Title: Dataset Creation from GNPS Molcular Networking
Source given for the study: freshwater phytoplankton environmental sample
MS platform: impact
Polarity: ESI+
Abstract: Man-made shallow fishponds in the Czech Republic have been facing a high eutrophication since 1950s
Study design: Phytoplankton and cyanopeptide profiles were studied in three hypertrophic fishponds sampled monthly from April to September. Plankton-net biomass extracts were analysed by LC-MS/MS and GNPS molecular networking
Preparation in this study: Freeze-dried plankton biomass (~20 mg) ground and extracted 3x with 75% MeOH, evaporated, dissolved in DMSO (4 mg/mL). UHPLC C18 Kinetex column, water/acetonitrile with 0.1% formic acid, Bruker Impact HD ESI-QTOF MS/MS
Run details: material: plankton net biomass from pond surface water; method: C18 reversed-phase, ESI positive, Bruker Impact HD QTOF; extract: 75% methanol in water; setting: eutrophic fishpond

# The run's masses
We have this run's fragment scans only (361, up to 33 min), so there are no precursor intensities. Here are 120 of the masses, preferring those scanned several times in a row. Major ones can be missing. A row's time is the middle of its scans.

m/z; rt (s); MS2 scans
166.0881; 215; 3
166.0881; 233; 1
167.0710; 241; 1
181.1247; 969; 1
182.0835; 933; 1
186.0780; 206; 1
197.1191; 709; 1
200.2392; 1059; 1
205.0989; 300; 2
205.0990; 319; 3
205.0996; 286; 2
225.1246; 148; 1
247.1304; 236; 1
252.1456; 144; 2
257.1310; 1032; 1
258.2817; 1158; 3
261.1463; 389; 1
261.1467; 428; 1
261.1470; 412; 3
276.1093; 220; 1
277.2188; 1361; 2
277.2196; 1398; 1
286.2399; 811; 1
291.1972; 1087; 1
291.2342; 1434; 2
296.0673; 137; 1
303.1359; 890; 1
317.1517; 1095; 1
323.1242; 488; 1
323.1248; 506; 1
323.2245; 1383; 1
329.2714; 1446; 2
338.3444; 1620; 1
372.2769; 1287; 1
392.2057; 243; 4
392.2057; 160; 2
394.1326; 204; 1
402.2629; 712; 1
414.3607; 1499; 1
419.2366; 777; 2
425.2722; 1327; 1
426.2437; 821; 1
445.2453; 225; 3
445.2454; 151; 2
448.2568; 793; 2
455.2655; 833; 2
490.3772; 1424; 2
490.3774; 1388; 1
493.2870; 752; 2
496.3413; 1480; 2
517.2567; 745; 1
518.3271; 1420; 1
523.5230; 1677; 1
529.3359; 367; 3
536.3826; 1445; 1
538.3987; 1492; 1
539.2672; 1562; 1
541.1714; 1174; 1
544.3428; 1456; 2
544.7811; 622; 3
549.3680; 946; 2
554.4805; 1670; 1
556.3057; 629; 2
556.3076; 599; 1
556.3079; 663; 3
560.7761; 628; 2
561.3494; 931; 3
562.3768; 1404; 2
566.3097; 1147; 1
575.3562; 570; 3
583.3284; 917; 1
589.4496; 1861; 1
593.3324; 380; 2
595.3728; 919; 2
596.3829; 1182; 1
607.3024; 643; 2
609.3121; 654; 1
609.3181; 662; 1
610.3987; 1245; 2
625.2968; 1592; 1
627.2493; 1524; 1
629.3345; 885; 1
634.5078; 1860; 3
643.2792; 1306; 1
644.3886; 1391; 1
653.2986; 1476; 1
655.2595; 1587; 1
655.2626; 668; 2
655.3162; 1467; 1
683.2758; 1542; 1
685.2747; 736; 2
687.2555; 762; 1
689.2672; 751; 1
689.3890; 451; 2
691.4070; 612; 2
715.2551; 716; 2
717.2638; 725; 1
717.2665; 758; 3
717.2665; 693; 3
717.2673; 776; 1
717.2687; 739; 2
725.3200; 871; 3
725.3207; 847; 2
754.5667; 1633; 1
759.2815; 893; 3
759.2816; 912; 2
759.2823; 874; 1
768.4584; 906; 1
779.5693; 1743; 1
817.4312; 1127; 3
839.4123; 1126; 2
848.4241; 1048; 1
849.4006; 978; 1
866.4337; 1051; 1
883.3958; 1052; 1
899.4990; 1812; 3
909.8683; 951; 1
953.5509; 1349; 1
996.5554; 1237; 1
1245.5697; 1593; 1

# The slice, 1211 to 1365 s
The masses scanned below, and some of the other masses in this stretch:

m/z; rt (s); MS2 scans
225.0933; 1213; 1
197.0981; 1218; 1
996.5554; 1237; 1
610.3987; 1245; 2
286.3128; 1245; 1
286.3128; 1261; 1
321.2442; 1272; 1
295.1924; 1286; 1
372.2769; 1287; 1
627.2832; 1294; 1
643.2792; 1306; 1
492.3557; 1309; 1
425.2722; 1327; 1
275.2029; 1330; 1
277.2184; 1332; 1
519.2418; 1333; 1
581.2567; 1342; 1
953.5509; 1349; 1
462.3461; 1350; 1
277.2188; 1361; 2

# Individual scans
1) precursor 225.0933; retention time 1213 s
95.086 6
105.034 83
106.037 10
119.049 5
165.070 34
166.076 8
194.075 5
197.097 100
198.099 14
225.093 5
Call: Tentatively methyl 2-hydroxy-2,2-diphenylacetate, COC(=O)C(O)(c1ccccc1)c1ccccc1 (C15H14O3, [M+H-H2O]+).
Structure candidates for C15H14O3 [M+H-H2O]+, most likely first: 0.66 methyl 2-hydroxy-2,2-diphenylacetate, COC(=O)C(O)(c1ccccc1)c1ccccc1 | 0.34 none of these
Fragment ions: 225.093 C15H13O2+ (precursor) | 197.097 C14H13O+ | 165.070 C13H9+ | 119.049 C8H7O+ | 105.034 C7H5O+

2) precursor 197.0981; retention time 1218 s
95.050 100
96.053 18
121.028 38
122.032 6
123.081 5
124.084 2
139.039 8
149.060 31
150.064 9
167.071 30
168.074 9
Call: Reads as calcium adduct ion (CaC8H17N2O+).

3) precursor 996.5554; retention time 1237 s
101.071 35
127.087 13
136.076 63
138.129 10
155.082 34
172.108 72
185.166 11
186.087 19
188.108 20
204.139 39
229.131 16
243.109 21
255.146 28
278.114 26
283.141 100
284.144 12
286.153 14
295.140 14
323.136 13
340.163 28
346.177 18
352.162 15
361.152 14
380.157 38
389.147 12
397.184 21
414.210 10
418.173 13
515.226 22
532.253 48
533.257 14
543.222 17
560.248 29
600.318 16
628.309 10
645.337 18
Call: Fragments with one fitting formula: 138.129 C9H16N+, 101.071 C4H9N2O+.

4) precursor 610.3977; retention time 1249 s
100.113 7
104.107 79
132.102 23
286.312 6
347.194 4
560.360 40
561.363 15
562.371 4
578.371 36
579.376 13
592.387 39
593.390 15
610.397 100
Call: Ranked ion formulas (unconfirmed): C33H56NO9+ 0.78; C31H57NNaO9+ 0.12. The first would be C33H55NO9 as [M+H]+. Assuming C33H56NO9+: assigned product ions: 592.387 C33H54NO8+, 578.371 C32H52NO8+, 562.371 C32H52NO7+, 560.360 C32H50NO7+, 286.312 C18H40NO+, 132.102 C6H14NO2+, 104.107 C5H14NO+, 100.113 C6H14N+. Mass differences fit H2O to 592.387, CH4O to 578.371.

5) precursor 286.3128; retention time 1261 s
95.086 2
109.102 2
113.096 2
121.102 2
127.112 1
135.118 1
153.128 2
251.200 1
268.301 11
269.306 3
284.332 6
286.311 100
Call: C18H40NO+; most likely C18H39NO as [M+H]+. No structure assigned.
Structure candidates for C18H39NO [M+H]+, most likely first: 0.26 1-(pentadecylamino)propan-2-ol, CCCCCCCCCCCCCCCNCC(C)O | 0.74 none of these
Fragment ions: 286.311 C18H40NO+ (precursor) | 268.301 C18H38N+ | 127.112 C8H15O+ | 113.096 C7H13O+ | 109.102 C8H13+ | 95.086 C7H11+

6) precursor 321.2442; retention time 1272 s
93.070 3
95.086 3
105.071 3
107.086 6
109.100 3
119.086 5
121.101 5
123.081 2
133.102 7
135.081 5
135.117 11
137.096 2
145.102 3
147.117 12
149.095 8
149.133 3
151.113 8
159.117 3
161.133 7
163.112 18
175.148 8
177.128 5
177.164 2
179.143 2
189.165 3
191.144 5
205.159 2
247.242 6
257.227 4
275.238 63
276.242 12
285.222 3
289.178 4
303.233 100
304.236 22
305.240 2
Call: [M+H]+ of C20H32O3; a weak lead is 12,15-Epoxy-13,14-dimethyloctadeca-12,14,16-trienoic acid, CC=Cc1oc(CCCCCCCCCCC(=O)O)c(C)c1C or something close to it.
Fragment ions: 303.233 C20H31O2+ | 275.238 C19H31O+ | 247.242 C18H31+ | 191.144 C13H19O+ | 177.128 C12H17O+ | 175.148 C13H19+ | 163.112 C11H15O+ | 161.133 C12H17+ | 151.113 C10H15O+ | 149.095 C10H13O+ | 147.117 C11H15+ | 135.117 C10H15+ | 135.081 C9H11O+ | 133.102 C10H13+ | 121.101 C9H13+ | 119.086 C9H11+ | 107.086 C8H11+

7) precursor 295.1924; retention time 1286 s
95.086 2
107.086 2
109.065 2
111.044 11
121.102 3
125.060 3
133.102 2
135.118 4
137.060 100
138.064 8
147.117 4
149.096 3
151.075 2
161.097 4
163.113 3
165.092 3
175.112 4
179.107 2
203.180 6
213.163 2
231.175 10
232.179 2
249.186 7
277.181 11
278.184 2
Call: C17H27O4+; most likely C17H26O4 as [M+H]+. No structure assigned.
Fragment ions: 277.181 C17H25O3+ | 249.186 C16H25O2+ | 231.175 C16H23O+ | 203.180 C15H23+ | 161.097 C11H13O+ | 147.117 C11H15+ | 137.060 C8H9O2+ | 111.044 C6H7O2+

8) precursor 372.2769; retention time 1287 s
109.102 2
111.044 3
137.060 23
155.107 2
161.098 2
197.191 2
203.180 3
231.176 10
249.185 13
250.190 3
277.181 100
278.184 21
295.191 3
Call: C20H38NO5+; most likely C20H34O5 as [M+NH4]+. No structure assigned.
Fragment ions: 277.181 C17H25O3+ | 137.060 C8H9O2+

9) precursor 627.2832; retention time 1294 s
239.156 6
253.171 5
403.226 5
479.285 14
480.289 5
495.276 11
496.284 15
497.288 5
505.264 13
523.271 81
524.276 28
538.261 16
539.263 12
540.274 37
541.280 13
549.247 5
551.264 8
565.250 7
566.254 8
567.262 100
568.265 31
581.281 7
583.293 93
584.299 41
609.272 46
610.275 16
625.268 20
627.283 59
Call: Ranked ion formulas (unconfirmed): C34H43O11+ 0.75. The first would be C34H42O11 as [M+H]+. Assuming C34H43O11+: peaks explained: 609.272 C34H41O10+, 583.293 C33H43O9+, 567.262 C32H39O9+, 551.264 C32H39O8+, 549.247 C32H37O8+, 539.263 C31H39O8+, 523.271 C31H39O7+, 495.276 C30H39O6+, 403.226 C27H31O3+. Mass differences fit H2O to 609.272, CO2 to 583.293, C2H4O2 to 567.262.

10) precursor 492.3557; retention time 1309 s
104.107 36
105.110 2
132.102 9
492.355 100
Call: Best ion formula, uncertain: C25H50NO8+.
Fragment ions: 492.355 C25H50NO8+ (precursor) | 132.102 C6H14NO2+ | 104.107 C5H14NO+

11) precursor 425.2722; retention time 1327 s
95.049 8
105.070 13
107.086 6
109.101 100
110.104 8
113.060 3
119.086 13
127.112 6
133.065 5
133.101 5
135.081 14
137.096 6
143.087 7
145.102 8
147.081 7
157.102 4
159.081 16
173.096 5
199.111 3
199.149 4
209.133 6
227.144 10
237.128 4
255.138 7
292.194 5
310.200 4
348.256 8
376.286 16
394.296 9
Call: [M+H]+ of C27H36O4; a weak lead is Apo-10a(2)-fucoxanthinal, CC(C=CC=O)=CC=CC=C(C)C=CC=C(C)C(=O)CC12OC1(C)CC(O)CC2(C)C or something close to it.
Structure candidates for C27H36O4 [M+H]+, most likely first: 0.40 Apo-10a(2)-fucoxanthinal, CC(C=CC=O)=CC=CC=C(C)C=CC=C(C)C(=O)CC12OC1(C)CC(O)CC2(C)C | 0.05 CC(C=CC=O)=CC=CC=C(C)C=CC=C(C)C(=O)CC(=O)C1(C)CC(O)CC1(C)C (in silico) | 0.55 none of these
Fragment ions: 255.138 C17H19O2+ | 227.144 C16H19O+ | 209.133 C16H17+ | 173.096 C12H13O+ | 159.081 C11H11O+ | 147.081 C10H11O+ | 145.102 C11H13+ | 137.096 C9H13O+ | 135.081 C9H11O+ | 133.101 C10H13+ | 133.065 C9H9O+ | 127.112 C8H15O+ | 119.086 C9H11+ | 109.101 C8H13+ | 107.086 C8H11+ | 105.070 C8H9+ | 95.049 C6H7O+

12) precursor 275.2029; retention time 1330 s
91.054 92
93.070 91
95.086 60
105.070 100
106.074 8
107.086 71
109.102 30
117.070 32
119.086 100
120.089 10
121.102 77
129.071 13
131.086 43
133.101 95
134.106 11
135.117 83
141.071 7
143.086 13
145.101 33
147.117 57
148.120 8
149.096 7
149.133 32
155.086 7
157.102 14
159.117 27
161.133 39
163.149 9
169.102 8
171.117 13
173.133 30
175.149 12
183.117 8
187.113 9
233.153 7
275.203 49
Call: The ion is C18H27O2+.
Fragment ions: 275.203 C18H27O2+ (precursor) | 233.153 C15H21O2+ | 187.113 C13H15O+ | 175.149 C13H19+ | 173.133 C13H17+ | 171.117 C13H15+ | 163.149 C12H19+ | 161.133 C12H17+ | 159.117 C12H15+ | 157.102 C12H13+ | 149.133 C11H17+ | 149.096 C10H13O+ | 147.117 C11H15+ | 145.101 C11H13+ | 143.086 C11H11+ | 141.071 C11H9+ | 135.117 C10H15+ | 133.101 C10H13+ | 131.086 C10H11+ | 129.071 C10H9+ | 121.102 C9H13+ | 119.086 C9H11+ | 117.070 C9H9+ | 109.102 C8H13+ | 107.086 C8H11+ | 105.070 C8H9+ | 95.086 C7H11+ | 93.070 C7H9+ | 91.054 C7H7+

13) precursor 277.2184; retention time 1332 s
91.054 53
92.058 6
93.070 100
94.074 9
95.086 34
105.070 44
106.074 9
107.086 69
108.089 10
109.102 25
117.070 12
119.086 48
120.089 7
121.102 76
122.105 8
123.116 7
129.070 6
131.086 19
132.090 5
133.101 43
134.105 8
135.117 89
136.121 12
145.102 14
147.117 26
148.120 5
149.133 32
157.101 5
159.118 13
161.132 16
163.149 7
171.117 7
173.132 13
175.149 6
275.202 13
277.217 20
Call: The ion is C18H29O2+.
Fragment ions: 277.217 C18H29O2+ (precursor) | 175.149 C13H19+ | 173.132 C13H17+ | 163.149 C12H19+ | 161.132 C12H17+ | 159.118 C12H15+ | 149.133 C11H17+ | 147.117 C11H15+ | 145.102 C11H13+ | 135.117 C10H15+ | 133.101 C10H13+ | 131.086 C10H11+ | 129.070 C10H9+ | 123.116 C9H15+ | 121.102 C9H13+ | 119.086 C9H11+ | 117.070 C9H9+ | 109.102 C8H13+ | 107.086 C8H11+ | 105.070 C8H9+ | 95.086 C7H11+ | 93.070 C7H9+ | 91.054 C7H7+

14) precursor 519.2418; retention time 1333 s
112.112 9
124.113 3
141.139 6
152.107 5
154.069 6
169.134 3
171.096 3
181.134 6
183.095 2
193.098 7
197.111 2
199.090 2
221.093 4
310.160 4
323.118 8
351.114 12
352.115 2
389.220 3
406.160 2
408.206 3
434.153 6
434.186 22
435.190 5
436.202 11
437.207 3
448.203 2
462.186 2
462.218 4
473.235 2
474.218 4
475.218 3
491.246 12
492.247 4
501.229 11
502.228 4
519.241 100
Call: Ranked ion formulas (unconfirmed): C23H39N2O9S+ 0.17. Mass differences fit H2O to 501.229, CO to 491.246, CH3NO to 474.218, CH2O2 to 473.235. Fragments with one fitting formula: 141.139 C8H17N2+, 124.113 C8H14N+, 112.112 C7H14N+.

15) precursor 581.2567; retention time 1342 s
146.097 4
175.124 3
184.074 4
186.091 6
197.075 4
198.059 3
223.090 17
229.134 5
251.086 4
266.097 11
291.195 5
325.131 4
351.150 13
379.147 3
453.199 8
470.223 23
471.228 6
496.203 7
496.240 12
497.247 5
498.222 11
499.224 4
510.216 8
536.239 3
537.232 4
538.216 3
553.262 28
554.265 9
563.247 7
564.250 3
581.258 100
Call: Ranked ion formulas (unconfirmed): C28H41N2O9S+ 0.16. Mass differences fit CO to 553.262. Fragments with one fitting formula: 146.097 C10H12N+.

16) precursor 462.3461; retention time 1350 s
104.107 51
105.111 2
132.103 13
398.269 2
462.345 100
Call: [M+H]+ of C24H47NO7; a weak lead is LDGCC 14:0, CCCCCCCCCCCCCC(=O)OCC(O)COC(OCC[N+](C)(C)C)C(=O)[O-] or something close to it. A better scan would help confirm this.
Fragment ions: 462.345 C24H48NO7+ (precursor) | 132.103 C6H14NO2+ | 104.107 C5H14NO+

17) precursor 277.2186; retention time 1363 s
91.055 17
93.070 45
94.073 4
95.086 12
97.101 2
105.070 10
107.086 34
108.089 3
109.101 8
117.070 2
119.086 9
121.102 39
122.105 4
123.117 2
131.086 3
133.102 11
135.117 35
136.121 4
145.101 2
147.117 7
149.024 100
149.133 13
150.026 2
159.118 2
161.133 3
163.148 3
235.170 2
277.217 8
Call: The ion is C18H29O2+.
Fragment ions: 277.217 C18H29O2+ (precursor) | 149.133 C11H17+ | 147.117 C11H15+ | 135.117 C10H15+ | 133.102 C10H13+ | 121.102 C9H13+ | 119.086 C9H11+ | 109.101 C8H13+ | 107.086 C8H11+ | 105.070 C8H9+ | 95.086 C7H11+ | 93.070 C7H9+ | 91.055 C7H7+

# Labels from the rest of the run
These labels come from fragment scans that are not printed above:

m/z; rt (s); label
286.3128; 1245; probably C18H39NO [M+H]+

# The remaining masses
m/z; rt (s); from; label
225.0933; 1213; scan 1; tentatively methyl 2-hydroxy-2,2-diphenylacetate, C15H14O3 [M+H-H2O]+
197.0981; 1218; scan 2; probably a calcium adduct ion
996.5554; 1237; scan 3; unlabelled
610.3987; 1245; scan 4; unlabelled
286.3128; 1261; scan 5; probably C18H39NO [M+H]+
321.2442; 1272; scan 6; tentatively 12,15-Epoxy-13,14-dimethyloctadeca-12,14,16-trienoic acid or an isomer, C20H32O3 [M+H]+
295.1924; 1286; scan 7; probably C17H26O4 [M+H]+
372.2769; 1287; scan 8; probably C20H34O5 [M+NH4]+
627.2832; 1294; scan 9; unlabelled
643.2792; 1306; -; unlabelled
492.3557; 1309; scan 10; tentatively C25H50NO8+
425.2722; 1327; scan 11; tentatively Apo-10a(2)-fucoxanthinal or an isomer, C27H36O4 [M+H]+
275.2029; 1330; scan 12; C18H27O2+
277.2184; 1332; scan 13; C18H29O2+
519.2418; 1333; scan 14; unlabelled
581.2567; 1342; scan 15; unlabelled
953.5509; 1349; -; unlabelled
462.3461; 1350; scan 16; tentatively LDGCC 14:0 or an isomer, C24H47NO7 [M+H]+
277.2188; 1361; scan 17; C18H29O2+